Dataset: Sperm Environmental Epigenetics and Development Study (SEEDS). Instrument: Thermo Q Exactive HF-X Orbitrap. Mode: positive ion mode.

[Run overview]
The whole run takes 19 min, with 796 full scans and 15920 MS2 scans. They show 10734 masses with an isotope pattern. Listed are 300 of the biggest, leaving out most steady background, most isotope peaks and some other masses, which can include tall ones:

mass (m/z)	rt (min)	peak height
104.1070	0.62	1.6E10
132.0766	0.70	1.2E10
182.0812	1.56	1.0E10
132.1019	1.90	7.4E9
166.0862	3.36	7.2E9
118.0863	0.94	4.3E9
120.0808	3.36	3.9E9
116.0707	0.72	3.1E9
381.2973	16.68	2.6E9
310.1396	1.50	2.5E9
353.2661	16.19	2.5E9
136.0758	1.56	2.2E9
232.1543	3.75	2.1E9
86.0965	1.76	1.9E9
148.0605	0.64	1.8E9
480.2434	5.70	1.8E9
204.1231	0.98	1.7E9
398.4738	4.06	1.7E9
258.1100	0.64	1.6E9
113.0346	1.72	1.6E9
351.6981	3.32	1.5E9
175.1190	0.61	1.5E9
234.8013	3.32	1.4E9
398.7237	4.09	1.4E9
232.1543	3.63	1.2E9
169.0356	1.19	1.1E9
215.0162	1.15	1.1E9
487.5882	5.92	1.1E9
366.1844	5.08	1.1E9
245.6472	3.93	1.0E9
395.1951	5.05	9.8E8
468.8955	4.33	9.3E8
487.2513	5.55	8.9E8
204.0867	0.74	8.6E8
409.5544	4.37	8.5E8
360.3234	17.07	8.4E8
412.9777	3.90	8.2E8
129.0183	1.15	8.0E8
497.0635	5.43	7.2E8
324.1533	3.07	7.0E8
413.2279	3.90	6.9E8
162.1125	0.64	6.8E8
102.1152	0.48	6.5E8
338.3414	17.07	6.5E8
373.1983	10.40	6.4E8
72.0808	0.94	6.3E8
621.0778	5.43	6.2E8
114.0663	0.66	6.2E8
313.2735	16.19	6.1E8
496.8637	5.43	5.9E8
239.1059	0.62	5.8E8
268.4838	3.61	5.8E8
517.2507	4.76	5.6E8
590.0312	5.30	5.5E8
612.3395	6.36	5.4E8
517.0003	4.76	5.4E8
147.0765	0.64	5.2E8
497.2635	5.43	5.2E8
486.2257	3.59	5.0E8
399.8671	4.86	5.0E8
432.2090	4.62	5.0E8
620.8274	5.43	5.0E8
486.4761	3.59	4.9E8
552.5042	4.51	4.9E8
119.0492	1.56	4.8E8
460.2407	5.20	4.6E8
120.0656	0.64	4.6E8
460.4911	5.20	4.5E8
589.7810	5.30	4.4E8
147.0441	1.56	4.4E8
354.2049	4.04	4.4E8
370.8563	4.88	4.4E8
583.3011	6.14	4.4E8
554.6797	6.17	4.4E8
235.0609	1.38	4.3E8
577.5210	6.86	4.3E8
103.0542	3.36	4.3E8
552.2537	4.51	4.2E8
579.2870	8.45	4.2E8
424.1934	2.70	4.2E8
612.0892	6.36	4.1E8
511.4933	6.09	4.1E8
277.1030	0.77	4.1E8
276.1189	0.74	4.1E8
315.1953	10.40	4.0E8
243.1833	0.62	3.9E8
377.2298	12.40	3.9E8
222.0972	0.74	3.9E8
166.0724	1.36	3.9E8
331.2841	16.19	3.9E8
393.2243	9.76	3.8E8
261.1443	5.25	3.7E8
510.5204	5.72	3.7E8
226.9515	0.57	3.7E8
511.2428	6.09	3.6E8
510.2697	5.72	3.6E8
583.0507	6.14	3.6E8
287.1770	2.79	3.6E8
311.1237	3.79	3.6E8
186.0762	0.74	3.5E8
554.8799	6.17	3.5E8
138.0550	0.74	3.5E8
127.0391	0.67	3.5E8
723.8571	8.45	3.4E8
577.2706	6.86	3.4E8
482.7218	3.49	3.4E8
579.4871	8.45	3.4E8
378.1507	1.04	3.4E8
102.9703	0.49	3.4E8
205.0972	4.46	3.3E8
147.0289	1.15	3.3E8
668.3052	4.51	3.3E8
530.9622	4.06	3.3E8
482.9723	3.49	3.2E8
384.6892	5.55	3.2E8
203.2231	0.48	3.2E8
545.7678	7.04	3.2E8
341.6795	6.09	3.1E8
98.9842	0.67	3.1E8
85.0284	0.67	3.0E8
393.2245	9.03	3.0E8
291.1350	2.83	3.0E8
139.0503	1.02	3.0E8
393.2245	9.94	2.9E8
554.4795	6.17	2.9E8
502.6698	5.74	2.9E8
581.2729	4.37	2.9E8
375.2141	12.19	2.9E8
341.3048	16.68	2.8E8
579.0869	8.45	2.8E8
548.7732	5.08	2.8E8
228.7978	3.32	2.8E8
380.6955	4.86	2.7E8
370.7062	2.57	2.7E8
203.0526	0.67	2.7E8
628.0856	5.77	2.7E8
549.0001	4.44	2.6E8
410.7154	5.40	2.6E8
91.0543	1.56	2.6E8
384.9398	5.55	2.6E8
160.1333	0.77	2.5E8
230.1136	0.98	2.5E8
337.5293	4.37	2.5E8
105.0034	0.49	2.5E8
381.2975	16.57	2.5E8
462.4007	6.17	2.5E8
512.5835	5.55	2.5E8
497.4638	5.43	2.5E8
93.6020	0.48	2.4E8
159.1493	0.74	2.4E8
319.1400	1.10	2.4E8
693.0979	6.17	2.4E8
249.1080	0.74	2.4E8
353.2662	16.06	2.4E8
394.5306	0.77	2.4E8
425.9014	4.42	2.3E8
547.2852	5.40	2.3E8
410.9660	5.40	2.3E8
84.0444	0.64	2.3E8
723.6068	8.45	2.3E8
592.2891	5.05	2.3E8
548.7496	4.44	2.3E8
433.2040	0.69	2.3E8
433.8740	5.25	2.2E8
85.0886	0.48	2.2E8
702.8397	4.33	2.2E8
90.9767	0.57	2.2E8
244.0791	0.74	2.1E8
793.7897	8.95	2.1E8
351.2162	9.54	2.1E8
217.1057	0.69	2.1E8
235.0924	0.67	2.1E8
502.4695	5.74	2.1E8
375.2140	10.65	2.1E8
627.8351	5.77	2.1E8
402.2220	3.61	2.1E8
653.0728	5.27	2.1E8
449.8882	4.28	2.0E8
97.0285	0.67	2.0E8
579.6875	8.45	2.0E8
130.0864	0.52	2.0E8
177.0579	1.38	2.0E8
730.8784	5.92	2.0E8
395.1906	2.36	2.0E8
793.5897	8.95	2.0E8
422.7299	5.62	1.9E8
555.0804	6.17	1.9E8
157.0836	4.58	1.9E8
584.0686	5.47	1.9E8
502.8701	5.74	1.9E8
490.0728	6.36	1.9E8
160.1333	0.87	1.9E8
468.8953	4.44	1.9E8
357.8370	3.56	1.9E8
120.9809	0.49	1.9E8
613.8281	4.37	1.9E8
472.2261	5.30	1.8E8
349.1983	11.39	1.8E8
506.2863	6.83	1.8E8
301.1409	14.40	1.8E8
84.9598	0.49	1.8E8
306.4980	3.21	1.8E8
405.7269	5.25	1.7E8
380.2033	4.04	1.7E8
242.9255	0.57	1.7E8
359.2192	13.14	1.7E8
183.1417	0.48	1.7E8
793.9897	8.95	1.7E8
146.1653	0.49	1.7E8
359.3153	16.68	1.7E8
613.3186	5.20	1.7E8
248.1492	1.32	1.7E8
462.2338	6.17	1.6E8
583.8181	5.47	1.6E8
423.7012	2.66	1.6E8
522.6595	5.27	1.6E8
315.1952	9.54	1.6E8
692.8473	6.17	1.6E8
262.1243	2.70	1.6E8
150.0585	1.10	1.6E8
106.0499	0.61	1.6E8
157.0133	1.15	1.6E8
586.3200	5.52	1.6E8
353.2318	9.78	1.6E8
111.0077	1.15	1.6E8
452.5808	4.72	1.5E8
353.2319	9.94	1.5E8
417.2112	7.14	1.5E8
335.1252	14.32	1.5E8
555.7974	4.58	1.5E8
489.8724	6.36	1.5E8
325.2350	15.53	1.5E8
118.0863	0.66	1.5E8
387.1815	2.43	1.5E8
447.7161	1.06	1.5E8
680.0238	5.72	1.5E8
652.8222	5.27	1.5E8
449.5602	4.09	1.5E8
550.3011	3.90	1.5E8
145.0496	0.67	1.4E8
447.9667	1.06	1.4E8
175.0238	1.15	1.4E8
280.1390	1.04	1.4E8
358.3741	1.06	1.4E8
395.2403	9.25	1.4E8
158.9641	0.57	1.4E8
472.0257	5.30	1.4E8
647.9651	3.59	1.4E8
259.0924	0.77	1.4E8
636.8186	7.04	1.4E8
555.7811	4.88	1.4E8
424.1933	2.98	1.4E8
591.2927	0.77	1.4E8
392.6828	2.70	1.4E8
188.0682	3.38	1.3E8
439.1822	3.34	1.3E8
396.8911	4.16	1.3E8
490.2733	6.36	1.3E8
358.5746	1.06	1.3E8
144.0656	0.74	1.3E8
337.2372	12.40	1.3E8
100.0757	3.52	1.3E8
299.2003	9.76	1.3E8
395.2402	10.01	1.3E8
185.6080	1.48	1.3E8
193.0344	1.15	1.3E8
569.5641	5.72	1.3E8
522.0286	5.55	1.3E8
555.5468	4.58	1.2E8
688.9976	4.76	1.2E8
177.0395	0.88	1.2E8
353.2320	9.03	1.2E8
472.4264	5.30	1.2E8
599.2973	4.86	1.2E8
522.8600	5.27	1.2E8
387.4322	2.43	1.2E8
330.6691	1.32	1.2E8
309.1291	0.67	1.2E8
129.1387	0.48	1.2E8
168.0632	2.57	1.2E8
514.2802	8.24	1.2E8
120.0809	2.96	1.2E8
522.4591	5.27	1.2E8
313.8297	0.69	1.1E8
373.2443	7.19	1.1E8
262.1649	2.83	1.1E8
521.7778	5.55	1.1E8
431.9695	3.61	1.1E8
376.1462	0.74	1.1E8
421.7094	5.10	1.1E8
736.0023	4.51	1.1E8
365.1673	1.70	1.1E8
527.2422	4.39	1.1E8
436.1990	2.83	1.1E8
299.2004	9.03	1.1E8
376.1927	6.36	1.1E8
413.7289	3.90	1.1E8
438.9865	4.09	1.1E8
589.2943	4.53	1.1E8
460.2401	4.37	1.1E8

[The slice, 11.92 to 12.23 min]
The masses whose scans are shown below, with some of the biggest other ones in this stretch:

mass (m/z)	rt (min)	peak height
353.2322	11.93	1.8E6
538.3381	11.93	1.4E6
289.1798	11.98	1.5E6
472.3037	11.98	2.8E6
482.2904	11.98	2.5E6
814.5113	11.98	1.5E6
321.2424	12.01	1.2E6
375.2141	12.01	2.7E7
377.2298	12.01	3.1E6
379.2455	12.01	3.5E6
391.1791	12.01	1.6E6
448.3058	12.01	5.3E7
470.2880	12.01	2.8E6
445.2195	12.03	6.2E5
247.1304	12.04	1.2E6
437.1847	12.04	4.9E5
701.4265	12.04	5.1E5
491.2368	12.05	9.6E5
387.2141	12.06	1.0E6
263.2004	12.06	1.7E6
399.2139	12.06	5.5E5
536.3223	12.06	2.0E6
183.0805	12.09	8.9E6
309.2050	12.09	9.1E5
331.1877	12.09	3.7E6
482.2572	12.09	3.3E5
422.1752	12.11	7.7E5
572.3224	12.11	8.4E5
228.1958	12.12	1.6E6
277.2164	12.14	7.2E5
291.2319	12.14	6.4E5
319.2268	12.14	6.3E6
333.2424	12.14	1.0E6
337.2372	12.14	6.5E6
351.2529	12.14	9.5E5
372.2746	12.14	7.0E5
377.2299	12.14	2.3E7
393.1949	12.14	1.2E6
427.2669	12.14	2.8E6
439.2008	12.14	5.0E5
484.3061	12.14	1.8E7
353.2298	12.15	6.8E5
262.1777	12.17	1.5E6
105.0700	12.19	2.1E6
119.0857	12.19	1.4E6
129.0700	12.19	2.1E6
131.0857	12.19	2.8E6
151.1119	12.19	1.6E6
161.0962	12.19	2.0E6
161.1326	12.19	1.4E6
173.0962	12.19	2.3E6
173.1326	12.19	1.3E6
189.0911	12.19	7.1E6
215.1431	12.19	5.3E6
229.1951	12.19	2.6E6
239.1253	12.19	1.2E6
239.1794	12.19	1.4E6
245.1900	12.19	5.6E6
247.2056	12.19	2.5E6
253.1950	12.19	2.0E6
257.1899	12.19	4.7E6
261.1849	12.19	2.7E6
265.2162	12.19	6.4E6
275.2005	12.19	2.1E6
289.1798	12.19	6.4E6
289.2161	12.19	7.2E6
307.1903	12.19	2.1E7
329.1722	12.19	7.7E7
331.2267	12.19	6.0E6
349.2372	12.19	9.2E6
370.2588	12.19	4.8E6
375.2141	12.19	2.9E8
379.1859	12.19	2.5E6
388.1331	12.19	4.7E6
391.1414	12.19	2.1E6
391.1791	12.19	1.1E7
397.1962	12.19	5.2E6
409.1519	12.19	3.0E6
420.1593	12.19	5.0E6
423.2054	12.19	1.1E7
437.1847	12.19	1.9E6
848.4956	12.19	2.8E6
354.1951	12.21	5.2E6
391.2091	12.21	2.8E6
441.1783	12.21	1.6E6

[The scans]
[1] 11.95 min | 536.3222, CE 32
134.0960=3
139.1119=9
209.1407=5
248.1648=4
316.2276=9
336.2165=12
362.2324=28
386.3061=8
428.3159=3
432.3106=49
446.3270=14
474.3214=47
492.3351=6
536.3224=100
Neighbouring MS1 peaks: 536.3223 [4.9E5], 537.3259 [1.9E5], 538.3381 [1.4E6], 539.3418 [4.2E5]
Ion formula probably C29H46NO8+. Another ion of the same compound would help confirm this. Estimated probability 0.63.
Peaks:
m/z 134.0960 C9H12N+
m/z 139.1119 C9H15O+
m/z 248.1648 C15H22NO2+
m/z 316.2276 C20H30NO2+
m/z 336.2165 C19H30NO4+
m/z 362.2324 C21H32NO4+
m/z 386.3061 C25H40NO2+
m/z 428.3159 C27H42NO3+
m/z 432.3106 C26H42NO4+
m/z 446.3270 C27H44NO4+
m/z 474.3214 C28H44NO5+
m/z 536.3224 C29H46NO8+ precursor

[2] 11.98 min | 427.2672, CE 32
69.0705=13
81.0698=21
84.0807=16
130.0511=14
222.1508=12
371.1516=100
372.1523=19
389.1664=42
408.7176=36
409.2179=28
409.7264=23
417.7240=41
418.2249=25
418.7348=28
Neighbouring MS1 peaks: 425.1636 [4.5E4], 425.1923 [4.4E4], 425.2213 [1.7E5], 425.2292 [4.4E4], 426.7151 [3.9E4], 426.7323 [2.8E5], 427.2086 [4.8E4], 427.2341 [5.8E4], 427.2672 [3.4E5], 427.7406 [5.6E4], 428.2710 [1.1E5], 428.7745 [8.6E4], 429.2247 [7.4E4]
By mass alone: 84.0807 C5H10N+, 81.0698 C6H9+, 69.0705 C5H9+. Commonly read as 84.0807 (lysine or pipecolate immonium), though other structures fit. The spectrum may be mixed.

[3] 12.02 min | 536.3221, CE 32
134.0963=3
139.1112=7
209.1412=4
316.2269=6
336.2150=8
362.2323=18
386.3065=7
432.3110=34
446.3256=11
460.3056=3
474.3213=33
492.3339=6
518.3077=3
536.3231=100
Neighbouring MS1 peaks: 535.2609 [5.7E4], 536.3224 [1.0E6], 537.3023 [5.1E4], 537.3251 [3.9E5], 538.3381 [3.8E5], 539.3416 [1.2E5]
Ion formula probably C29H46NO8+. Another ion of the same compound would help confirm this. Estimated probability 0.60.
Peaks:
m/z 134.0963 C9H12N+
m/z 139.1112 C9H15O+
m/z 209.1412 C12H19NO2+•
m/z 316.2269 C20H30NO2+
m/z 362.2323 C21H32NO4+
m/z 386.3065 C25H40NO2+
m/z 432.3110 C26H42NO4+
m/z 446.3256 C27H44NO4+
m/z 460.3056 C27H42NO5+
m/z 474.3213 C28H44NO5+
m/z 492.3339 C28H46NO6+
m/z 536.3231 C29H46NO8+ precursor

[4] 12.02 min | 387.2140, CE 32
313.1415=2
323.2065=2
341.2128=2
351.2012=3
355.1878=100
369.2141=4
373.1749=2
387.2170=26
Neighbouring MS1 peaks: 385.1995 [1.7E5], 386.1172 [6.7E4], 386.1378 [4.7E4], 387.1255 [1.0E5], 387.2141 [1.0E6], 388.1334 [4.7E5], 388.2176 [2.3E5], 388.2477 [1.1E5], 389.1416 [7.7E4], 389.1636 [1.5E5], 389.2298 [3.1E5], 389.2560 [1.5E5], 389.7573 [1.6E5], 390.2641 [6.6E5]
Ion formula C21H32NaO5+; adduct and structure open. A better scan would help confirm this. Estimated probability 0.90.
Peaks:
m/z 355.1878 C20H28NaO4+
m/z 387.2170 C21H32NaO5+ precursor

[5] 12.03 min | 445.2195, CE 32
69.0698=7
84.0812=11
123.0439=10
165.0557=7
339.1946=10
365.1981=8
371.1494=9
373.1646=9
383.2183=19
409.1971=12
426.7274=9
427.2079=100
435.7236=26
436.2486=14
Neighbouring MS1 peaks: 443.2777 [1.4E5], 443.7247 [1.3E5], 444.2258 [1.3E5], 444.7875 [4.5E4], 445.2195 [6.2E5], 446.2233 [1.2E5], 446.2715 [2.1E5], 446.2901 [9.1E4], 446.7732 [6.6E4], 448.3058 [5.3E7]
By mass alone: 123.0439 C7H7O2+, 84.0812 C5H10N+, 69.0698 C5H9+.

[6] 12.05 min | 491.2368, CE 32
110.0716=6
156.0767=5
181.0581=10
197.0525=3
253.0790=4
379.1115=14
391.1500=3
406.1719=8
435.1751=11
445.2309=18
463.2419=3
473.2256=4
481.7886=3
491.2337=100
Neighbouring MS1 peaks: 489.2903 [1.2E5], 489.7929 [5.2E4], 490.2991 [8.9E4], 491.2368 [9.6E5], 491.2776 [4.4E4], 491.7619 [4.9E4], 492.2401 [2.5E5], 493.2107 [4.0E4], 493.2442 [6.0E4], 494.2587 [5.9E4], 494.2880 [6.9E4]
Losses from the precursor: H2O to 473.2256, CO to 463.2419, CH2O2 to 445.2309, C4H8 to 435.1751. By mass alone: 156.0767 C6H10N3O2+, 110.0716 C5H8N3+. Commonly read as 110.0716 (histidine immonium), though other structures fit. Tentative formulas, best first: C21H31N8O6+, score 0.15.

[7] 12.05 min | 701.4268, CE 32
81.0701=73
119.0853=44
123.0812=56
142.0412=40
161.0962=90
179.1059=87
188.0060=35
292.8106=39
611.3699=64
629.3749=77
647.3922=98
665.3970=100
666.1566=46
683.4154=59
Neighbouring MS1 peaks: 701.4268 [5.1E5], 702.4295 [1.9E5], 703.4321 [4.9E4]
Ion formula probably C40H61O10+.

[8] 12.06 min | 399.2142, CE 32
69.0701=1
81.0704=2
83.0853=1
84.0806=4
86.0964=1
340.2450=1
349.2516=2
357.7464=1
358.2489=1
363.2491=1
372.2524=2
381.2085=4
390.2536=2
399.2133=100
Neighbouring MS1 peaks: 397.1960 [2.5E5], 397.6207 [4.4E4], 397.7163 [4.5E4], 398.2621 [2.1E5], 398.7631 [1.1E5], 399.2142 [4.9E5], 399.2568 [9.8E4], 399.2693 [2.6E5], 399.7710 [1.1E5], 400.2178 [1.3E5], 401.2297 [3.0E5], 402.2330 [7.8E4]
By mass alone: 86.0964 C5H12N+, 84.0806 C5H10N+, 83.0853 C6H11+, 81.0704 C6H9+, 69.0701 C5H9+. Commonly read as 86.0964 (leucine or isoleucine immonium), 84.0806 (lysine or pipecolate immonium), though other structures fit. The spectrum may be mixed.

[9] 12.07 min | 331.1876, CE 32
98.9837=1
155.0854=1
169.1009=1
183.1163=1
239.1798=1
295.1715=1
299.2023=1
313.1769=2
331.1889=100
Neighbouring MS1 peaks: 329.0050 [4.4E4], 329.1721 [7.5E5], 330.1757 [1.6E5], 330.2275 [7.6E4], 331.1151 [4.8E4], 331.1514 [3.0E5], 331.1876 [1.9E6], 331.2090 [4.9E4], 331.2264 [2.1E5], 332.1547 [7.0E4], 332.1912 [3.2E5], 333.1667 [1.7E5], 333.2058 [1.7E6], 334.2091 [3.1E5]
Ion formula probably C18H28NaO4+. Estimated probability 0.68.
Peaks:
m/z 155.0854 C12H11+
m/z 169.1009 C13H13+
m/z 239.1798 C18H23+
m/z 313.1769 C18H26NaO3+
m/z 331.1889 C18H28NaO4+ precursor

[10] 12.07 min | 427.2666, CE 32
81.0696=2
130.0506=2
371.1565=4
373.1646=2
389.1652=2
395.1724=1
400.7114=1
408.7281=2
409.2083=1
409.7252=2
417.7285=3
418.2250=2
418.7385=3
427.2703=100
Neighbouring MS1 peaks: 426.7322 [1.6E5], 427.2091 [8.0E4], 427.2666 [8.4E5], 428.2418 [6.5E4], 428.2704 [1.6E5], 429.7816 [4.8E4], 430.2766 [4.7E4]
By mass alone: 130.0506 C5H8NO3+, 81.0696 C6H9+.

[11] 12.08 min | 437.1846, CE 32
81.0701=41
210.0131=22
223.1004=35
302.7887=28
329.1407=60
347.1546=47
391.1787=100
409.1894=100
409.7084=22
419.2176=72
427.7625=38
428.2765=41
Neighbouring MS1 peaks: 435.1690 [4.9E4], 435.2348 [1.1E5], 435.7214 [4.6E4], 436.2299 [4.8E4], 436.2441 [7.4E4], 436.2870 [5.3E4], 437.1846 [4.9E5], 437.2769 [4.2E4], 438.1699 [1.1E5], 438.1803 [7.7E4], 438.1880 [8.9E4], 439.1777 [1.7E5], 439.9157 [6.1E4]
Losses from the precursor: CO to 409.1894, CH2O2 to 391.1787. By mass alone: 81.0701 C6H9+.

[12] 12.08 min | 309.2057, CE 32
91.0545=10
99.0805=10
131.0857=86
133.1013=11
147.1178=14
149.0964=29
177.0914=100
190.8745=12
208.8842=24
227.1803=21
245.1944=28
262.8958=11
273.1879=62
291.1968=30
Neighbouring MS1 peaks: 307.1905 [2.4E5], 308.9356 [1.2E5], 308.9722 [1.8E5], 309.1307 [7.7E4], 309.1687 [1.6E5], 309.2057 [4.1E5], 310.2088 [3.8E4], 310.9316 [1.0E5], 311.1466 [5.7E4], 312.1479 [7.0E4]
By mass alone: 149.0964 C10H13O+, 133.1013 C10H13+, 131.0857 C10H11+, 99.0805 C6H11O+, 91.0545 C7H7+. The spectrum may be mixed.

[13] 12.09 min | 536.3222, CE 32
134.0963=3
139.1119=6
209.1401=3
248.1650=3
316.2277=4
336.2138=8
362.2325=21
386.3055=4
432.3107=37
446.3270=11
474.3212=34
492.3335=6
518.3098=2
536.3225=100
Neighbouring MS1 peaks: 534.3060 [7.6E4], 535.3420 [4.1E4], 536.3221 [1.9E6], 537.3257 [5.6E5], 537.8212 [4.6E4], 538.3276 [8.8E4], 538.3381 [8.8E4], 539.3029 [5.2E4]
Formula C29H45NO8 ([M+H]+), rings plus double bonds: 8. No structure assigned.
Peaks:
m/z 134.0963 C9H12N+
m/z 139.1119 C9H15O+
m/z 248.1650 C15H22NO2+
m/z 316.2277 C20H30NO2+
m/z 362.2325 C21H32NO4+
m/z 386.3055 C25H40NO2+
m/z 432.3107 C26H42NO4+
m/z 446.3270 C27H44NO4+
m/z 474.3212 C28H44NO5+
m/z 492.3335 C28H46NO6+
m/z 536.3225 C29H46NO8+ precursor

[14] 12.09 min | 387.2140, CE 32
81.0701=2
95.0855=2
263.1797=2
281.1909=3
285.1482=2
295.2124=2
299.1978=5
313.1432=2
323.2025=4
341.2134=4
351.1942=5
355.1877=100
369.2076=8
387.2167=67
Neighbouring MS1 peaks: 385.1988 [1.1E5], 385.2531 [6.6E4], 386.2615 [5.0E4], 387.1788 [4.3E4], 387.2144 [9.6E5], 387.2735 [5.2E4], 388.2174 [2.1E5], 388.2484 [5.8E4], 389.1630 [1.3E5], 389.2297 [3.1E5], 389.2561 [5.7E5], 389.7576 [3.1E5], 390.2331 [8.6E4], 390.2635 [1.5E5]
C21H32NaO5+; most likely C21H32O5 as [M+Na]+. No structure assigned. A better scan would help confirm this. Estimated probability 0.80.
Possible structures for C21H32O5 [M+Na]+ (probability):
Hericenol D, COCc1c(CO)cc(OC)c(CC=C(C)CC=CC(C)(C)OC)c1O 10%
COC(C)(C)C(O)CCC(C)C1CCC(C)c2c(O)cc(C(=O)O)cc21 5%
COCc1c(CO)cc(OC)c(CC=C(C)CC(C=C(C)C)OC)c1O 3%
none of these 82%
Peaks:
m/z 299.1978 C18H28NaO2+
m/z 355.1877 C20H28NaO4+
m/z 387.2167 C21H32NaO5+ precursor

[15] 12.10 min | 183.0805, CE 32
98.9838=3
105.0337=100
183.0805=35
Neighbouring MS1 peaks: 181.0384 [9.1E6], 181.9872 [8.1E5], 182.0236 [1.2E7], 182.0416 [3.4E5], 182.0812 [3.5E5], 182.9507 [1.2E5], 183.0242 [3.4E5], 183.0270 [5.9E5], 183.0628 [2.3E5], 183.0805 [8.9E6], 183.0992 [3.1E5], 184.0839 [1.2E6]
Ion formula C13H11O+; adduct and structure open. Estimated probability 1.00. Class: Benzene and substituted derivatives.
Peaks:
m/z 105.0337 C7H5O+
m/z 183.0805 C13H11O+ precursor

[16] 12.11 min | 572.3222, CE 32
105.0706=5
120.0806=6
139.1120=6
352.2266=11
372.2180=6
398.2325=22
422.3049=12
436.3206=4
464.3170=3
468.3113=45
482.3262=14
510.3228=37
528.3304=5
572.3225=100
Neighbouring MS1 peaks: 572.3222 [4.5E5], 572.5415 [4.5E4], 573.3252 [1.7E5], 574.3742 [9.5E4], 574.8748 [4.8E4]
Ion formula probably C32H46NO8+. Estimated probability 0.59.
Peaks:
m/z 105.0706 C8H9+
m/z 120.0806 C8H10N+
m/z 139.1120 C9H15O+
m/z 352.2266 C23H30NO2+
m/z 372.2180 C22H30NO4+
m/z 398.2325 C24H32NO4+
m/z 422.3049 C28H40NO2+
m/z 436.3206 C29H42NO2+
m/z 464.3170 C30H42NO3+
m/z 468.3113 C29H42NO4+
m/z 482.3262 C30H44NO4+
m/z 510.3228 C31H44NO5+
m/z 572.3225 C32H46NO8+ precursor

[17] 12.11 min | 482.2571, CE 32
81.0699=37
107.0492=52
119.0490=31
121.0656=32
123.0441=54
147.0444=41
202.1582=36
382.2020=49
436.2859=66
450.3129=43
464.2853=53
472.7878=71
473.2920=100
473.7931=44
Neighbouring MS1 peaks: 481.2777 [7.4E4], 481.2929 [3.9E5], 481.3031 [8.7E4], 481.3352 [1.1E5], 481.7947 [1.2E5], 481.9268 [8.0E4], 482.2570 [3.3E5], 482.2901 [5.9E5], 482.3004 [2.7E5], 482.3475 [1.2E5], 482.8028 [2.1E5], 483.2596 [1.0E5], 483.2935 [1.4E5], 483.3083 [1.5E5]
C25H40NO6S+; most likely C25H39NO6S as [M+H]+. No structure assigned. A better scan would help confirm this. Estimated probability 0.87. The spectrum may be mixed.
Peaks:
m/z 81.0699 C6H9+
m/z 107.0492 C7H7O+
m/z 119.0490 C8H7O+
m/z 121.0656 C8H9O+
m/z 123.0441 C7H7O2+
m/z 147.0444 C9H7O2+
m/z 382.2020 C23H28NO4+

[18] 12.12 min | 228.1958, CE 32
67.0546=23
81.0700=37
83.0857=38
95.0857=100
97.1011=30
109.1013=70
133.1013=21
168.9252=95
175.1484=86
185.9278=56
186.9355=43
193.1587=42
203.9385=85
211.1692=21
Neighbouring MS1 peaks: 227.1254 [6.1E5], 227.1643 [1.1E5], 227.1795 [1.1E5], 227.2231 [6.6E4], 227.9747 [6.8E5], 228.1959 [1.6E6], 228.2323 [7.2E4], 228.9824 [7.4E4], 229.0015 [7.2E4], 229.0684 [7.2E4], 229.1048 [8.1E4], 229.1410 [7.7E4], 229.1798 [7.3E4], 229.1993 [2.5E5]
Ion formula C13H26NO2+; adduct and structure open. Estimated probability 0.99.
Peaks:
m/z 67.0546 C5H7+
m/z 81.0700 C6H9+
m/z 83.0857 C6H11+
m/z 95.0857 C7H11+
m/z 97.1011 C7H13+
m/z 109.1013 C8H13+
m/z 133.1013 C10H13+
m/z 175.1484 C13H19+
m/z 193.1587 C13H21O+
m/z 211.1692 C13H23O2+

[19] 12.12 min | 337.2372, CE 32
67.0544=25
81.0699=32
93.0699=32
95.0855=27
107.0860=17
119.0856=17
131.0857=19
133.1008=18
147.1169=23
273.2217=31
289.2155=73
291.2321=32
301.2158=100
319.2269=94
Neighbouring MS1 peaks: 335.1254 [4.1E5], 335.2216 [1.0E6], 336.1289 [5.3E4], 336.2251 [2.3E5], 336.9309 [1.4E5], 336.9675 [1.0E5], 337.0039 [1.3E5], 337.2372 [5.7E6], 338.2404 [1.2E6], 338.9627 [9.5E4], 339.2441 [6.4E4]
Ion formula C20H33O4+; adduct and structure open. Estimated probability 1.00.
Peaks:
m/z 67.0544 C5H7+
m/z 81.0699 C6H9+
m/z 93.0699 C7H9+
m/z 95.0855 C7H11+
m/z 107.0860 C8H11+
m/z 119.0856 C9H11+
m/z 131.0857 C10H11+
m/z 133.1008 C10H13+
m/z 147.1169 C11H15+
m/z 273.2217 C19H29O+
m/z 289.2155 C19H29O2+
m/z 291.2321 C19H31O2+
m/z 301.2158 C20H29O2+
m/z 319.2269 C20H31O3+

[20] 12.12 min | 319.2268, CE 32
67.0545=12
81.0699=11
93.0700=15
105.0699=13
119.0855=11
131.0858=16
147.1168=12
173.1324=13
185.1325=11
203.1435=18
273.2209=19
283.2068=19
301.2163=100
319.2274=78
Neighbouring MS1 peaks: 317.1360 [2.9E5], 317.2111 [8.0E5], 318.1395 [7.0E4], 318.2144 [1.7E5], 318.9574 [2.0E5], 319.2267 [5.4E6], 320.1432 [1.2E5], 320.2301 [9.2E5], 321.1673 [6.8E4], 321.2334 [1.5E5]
Ion formula C20H31O3+; adduct and structure open. Estimated probability 1.00.
Peaks:
m/z 67.0545 C5H7+
m/z 81.0699 C6H9+
m/z 93.0700 C7H9+
m/z 105.0699 C8H9+
m/z 119.0855 C9H11+
m/z 131.0858 C10H11+
m/z 147.1168 C11H15+
m/z 173.1324 C13H17+
m/z 185.1325 C14H17+
m/z 203.1435 C14H19O+
m/z 273.2209 C19H29O+
m/z 283.2068 C20H27O+
m/z 301.2163 C20H29O2+
m/z 319.2274 C20H31O3+ precursor

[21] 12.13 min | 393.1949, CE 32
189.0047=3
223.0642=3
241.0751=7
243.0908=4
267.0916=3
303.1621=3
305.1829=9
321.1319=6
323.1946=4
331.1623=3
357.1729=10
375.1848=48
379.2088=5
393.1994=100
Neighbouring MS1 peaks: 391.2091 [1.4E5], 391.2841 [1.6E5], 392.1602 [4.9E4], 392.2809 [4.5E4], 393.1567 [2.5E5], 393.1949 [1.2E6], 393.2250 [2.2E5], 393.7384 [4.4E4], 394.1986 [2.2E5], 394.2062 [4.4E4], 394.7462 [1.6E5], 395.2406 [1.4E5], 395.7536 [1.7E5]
Losses from the precursor: H2O to 375.1848, 2 H2O to 357.1729.

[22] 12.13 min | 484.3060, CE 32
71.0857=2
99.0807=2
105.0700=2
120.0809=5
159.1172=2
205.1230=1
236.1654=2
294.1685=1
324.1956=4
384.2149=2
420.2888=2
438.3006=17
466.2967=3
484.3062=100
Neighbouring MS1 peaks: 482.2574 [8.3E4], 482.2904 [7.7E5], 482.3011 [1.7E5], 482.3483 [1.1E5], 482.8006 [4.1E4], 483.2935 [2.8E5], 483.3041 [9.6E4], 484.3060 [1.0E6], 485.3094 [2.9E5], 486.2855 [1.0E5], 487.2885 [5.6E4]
Ion formula C29H42NO5+; adduct and structure open. Estimated probability 0.99.
Peaks:
m/z 71.0857 C5H11+
m/z 99.0807 C6H11O+
m/z 105.0700 C8H9+
m/z 120.0809 C8H10N+
m/z 159.1172 C12H15+
m/z 205.1230 C13H17O2+
m/z 236.1654 C14H22NO2+
m/z 324.1956 C21H26NO2+
m/z 420.2888 C28H38NO2+
m/z 438.3006 C28H40NO3+
m/z 466.2967 C29H40NO4+
m/z 484.3062 C29H42NO5+ precursor

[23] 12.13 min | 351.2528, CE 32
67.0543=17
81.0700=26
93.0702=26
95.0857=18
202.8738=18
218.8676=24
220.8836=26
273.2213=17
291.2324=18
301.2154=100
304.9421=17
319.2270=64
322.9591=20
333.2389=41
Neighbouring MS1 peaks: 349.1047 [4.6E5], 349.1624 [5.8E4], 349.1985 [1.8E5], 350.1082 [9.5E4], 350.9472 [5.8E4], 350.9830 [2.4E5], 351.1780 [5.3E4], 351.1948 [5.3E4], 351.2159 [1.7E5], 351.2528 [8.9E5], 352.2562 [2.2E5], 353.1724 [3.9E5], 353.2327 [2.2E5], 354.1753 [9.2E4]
Ion formula C21H35O4+; adduct and structure open. Estimated probability 1.00.
Peaks:
m/z 67.0543 C5H7+
m/z 81.0700 C6H9+
m/z 93.0702 C7H9+
m/z 95.0857 C7H11+
m/z 273.2213 C19H29O+
m/z 291.2324 C19H31O2+
m/z 301.2154 C20H29O2+
m/z 319.2270 C20H31O3+

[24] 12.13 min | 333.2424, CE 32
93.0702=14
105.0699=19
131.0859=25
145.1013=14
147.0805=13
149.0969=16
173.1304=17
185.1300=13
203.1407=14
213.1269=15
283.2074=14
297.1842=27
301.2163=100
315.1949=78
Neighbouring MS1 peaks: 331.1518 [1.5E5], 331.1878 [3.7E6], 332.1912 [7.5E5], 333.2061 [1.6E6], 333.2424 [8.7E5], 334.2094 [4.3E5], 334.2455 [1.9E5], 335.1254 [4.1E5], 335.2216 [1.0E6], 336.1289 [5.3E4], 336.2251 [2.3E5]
Ion formula C21H33O3+; adduct and structure open. Estimated probability 1.00.
Possible structures (probability):
CCCCCC(O)C=CC1C(=O)C=CC1CCCCCCC(=O)OC as [M+H-H2O]+ 20%
CCCCCC=CC=C1C=CC(=O)C1CCCCCCC(=O)OC as [M+H]+ (in silico) 5%
Prostaglandin A1 methyl ester, CCCCCC(O)C=CC1C=CC(=O)C1CCCCCCC(=O)OC as [M+H-H2O]+ 3%
none of these 72%
Peaks:
m/z 93.0702 C7H9+
m/z 105.0699 C8H9+
m/z 131.0859 C10H11+
m/z 145.1013 C11H13+
m/z 147.0805 C10H11O+
m/z 149.0969 C10H13O+
m/z 301.2163 C20H29O2+

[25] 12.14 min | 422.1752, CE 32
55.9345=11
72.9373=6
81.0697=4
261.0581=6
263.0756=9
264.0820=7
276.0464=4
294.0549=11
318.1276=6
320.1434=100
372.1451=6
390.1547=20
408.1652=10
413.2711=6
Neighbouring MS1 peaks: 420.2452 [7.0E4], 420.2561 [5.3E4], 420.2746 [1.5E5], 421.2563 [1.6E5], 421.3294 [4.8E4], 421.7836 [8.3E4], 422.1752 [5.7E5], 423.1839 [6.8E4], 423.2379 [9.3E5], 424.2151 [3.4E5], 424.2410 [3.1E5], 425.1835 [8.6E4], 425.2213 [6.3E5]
Likely iron adduct ion: FeC16H35N4O3Cl+. Estimated probability 0.69.

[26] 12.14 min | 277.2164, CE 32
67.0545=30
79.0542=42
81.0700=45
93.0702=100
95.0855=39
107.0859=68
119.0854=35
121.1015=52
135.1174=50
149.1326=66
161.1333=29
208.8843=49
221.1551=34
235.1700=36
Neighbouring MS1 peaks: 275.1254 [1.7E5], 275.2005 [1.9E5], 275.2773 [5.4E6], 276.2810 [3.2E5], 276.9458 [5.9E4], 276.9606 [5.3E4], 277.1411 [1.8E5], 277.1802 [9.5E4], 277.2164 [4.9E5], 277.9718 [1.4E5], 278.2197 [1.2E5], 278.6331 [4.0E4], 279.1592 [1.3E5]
Ion formula C18H29O2+; adduct and structure open. Estimated probability 1.00.
Peaks:
m/z 67.0545 C5H7+
m/z 79.0542 C6H7+
m/z 81.0700 C6H9+
m/z 93.0702 C7H9+
m/z 95.0855 C7H11+
m/z 107.0859 C8H11+
m/z 119.0854 C9H11+
m/z 121.1015 C9H13+
m/z 135.1174 C10H15+
m/z 149.1326 C11H17+
m/z 161.1333 C12H17+
m/z 235.1700 C15H23O2+

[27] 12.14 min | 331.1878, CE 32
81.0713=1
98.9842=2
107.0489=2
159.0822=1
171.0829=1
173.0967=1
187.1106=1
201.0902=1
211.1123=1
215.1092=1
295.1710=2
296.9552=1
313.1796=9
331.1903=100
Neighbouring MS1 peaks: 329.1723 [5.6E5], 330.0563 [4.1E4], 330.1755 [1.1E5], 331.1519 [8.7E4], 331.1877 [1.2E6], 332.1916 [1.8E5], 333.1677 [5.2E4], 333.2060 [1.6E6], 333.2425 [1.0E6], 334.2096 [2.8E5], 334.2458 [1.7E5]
By mass alone: 107.0489 C7H7O+.

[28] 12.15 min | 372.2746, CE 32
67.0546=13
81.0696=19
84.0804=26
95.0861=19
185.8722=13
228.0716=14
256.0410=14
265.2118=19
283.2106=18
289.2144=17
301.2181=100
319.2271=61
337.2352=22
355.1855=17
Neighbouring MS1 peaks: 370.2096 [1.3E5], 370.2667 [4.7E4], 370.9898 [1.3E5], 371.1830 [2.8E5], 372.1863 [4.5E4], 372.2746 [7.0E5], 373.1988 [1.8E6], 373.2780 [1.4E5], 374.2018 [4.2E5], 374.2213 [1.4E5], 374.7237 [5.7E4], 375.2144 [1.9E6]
Ion formula C20H38NO5+; adduct and structure open. A better scan would help confirm this.

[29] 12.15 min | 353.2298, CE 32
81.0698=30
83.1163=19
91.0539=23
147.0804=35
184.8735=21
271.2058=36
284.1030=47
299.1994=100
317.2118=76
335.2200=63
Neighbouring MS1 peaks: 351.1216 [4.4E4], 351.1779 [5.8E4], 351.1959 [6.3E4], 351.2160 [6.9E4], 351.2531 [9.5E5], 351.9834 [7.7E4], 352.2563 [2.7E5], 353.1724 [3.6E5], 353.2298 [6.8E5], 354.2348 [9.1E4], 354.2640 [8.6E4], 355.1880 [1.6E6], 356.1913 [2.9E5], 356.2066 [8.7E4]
Ion formula probably C18H34NaO5+. A better scan would help confirm this. Estimated probability 0.73.
Peaks:
m/z 81.0698 C6H9+
m/z 91.0539 C7H7+
m/z 147.0804 C10H11O+
m/z 335.2200 C18H32NaO4+

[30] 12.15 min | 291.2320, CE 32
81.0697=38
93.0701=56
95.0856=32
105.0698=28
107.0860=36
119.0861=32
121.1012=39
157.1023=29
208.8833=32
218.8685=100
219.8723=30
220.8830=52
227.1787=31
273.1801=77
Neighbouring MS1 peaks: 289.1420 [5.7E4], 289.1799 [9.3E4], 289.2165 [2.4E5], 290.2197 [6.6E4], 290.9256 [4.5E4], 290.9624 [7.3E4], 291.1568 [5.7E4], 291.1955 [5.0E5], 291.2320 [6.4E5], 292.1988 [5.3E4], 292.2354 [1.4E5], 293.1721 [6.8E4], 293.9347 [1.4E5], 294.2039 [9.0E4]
By mass alone: 121.1012 C9H13+, 119.0861 C9H11+, 107.0860 C8H11+, 105.0698 C8H9+, 95.0856 C7H11+, 93.0701 C7H9+, 81.0697 C6H9+. The spectrum may be mixed.

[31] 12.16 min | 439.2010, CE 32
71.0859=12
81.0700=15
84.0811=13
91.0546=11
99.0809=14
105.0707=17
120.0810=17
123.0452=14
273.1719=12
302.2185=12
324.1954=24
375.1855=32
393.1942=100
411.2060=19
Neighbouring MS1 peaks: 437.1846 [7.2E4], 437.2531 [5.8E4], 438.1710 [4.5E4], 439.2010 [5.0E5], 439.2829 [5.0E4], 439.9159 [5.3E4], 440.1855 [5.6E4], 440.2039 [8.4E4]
Losses from the precursor: CO to 411.2060, CH2O2 + H2O to 375.1855. By mass alone: 120.0810 C8H10N+, 99.0809 C6H11O+, 91.0546 C7H7+, 84.0811 C5H10N+, 81.0700 C6H9+, 71.0859 C5H11+. Commonly read as 120.0810 (phenylalanine immonium), though other structures fit.

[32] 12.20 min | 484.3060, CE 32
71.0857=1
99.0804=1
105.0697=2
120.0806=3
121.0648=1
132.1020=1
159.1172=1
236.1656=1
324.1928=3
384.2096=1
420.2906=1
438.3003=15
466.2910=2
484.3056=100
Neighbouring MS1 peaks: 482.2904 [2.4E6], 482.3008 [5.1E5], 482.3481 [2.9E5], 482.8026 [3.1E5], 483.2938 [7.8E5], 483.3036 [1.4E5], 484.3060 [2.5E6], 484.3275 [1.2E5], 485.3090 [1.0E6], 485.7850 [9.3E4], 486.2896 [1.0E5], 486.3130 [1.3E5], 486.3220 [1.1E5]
C29H42NO5+; most likely C29H41NO5 as [M+H]+. No structure assigned. Estimated probability 0.88.
Peaks:
m/z 71.0857 C5H11+
m/z 99.0804 C6H11O+
m/z 105.0697 C8H9+
m/z 120.0806 C8H10N+
m/z 121.0648 C8H9O+
m/z 132.1020 C6H14NO2+
m/z 159.1172 C12H15+
m/z 236.1656 C14H22NO2+
m/z 324.1928 C18H28O5+•
m/z 420.2906 C28H38NO2+
m/z 438.3003 C28H40NO3+
m/z 484.3056 C29H42NO5+ precursor

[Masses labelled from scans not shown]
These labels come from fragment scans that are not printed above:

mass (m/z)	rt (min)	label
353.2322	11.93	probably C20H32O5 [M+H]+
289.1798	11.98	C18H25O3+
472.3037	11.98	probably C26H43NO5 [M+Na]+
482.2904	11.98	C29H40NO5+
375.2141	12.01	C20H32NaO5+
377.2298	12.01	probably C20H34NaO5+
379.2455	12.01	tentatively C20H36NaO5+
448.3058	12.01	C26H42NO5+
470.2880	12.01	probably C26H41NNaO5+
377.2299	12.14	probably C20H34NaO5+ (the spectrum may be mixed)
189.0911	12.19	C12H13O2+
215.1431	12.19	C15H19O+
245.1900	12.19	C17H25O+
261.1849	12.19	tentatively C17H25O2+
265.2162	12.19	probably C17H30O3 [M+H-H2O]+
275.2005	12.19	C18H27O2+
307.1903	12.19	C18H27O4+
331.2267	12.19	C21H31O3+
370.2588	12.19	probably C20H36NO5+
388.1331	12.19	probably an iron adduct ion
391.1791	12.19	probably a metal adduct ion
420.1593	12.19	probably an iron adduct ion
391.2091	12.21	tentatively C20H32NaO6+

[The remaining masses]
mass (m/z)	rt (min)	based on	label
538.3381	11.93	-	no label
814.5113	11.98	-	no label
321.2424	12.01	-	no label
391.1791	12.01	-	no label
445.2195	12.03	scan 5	no label
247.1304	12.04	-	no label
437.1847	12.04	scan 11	no label
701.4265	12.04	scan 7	tentatively C40H61O10+
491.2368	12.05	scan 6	no label
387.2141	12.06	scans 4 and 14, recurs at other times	probably C21H32O5 [M+Na]+ (perhaps background, or a peak's tail)
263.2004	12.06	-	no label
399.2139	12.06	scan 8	no label
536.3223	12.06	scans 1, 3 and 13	probably C29H45NO8 [M+H]+
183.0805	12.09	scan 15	C13H11O+
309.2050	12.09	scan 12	no label
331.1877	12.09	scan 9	tentatively C18H28NaO4+
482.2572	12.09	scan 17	probably C25H39NO6S [M+H]+ (the spectrum may be mixed)
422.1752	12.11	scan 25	probably an iron adduct ion
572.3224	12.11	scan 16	tentatively C32H46NO8+
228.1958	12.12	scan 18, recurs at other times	C13H26NO2+ (perhaps background, or a peak's tail)
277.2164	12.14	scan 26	C18H29O2+
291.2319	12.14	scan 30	no label
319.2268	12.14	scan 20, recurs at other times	C20H31O3+ (perhaps background, or a peak's tail)
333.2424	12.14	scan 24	C21H33O3+
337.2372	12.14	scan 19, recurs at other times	C20H33O4+ (perhaps background, or a peak's tail)
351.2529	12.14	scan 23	C21H35O4+
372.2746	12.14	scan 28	probably C20H38NO5+
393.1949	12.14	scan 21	no label
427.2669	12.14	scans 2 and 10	no label
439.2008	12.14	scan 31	no label
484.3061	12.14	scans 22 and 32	probably C29H41NO5 [M+H]+
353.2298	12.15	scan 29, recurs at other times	tentatively C18H34NaO5+ (perhaps background, or a peak's tail)
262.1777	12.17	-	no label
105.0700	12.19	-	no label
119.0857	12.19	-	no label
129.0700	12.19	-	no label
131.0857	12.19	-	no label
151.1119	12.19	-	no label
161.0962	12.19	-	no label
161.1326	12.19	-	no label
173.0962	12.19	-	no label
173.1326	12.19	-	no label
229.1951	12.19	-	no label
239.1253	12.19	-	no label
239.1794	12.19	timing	probably [M+H-2H2O]+ of the molecule that gives 275.2005 (C18H26O2)
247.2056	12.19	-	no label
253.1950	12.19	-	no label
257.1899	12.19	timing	probably [M+H-H2O]+ of the molecule that gives 275.2005 (C18H26O2)
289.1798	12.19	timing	probably [M+H-H2O]+ of the molecule that gives 307.1903 (C18H26O4)
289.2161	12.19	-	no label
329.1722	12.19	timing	probably [M+Na]+ of the molecule that gives 307.1903 (C18H26O4)
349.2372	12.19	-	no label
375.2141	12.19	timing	probably [M+Na]+ of the molecule that gives 370.2588 (C20H32O5)
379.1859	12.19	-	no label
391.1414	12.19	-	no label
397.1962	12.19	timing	probably [M+2Na-H]+ of the molecule that gives 370.2588 (C20H32O5)
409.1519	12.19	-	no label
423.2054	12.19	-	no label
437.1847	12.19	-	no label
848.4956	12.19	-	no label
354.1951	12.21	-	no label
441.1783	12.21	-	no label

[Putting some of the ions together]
- At 12.19 min, 3 masses probably come from one molecule, C18H26O4: 307.1903 [M+H]+, 329.1722 [M+Na]+ and 289.1798 [M+H-H2O]+.
- At 12.19 min, 3 masses probably come from one molecule, C20H32O5: 370.2588 [M+NH4]+, 375.2141 [M+Na]+ and 397.1962 [M+2Na-H]+.
- At 12.19 min, 3 masses probably come from one molecule, C18H26O2: 275.2005 [M+H]+, 257.1899 [M+H-H2O]+ and 239.1794 [M+H-2H2O]+.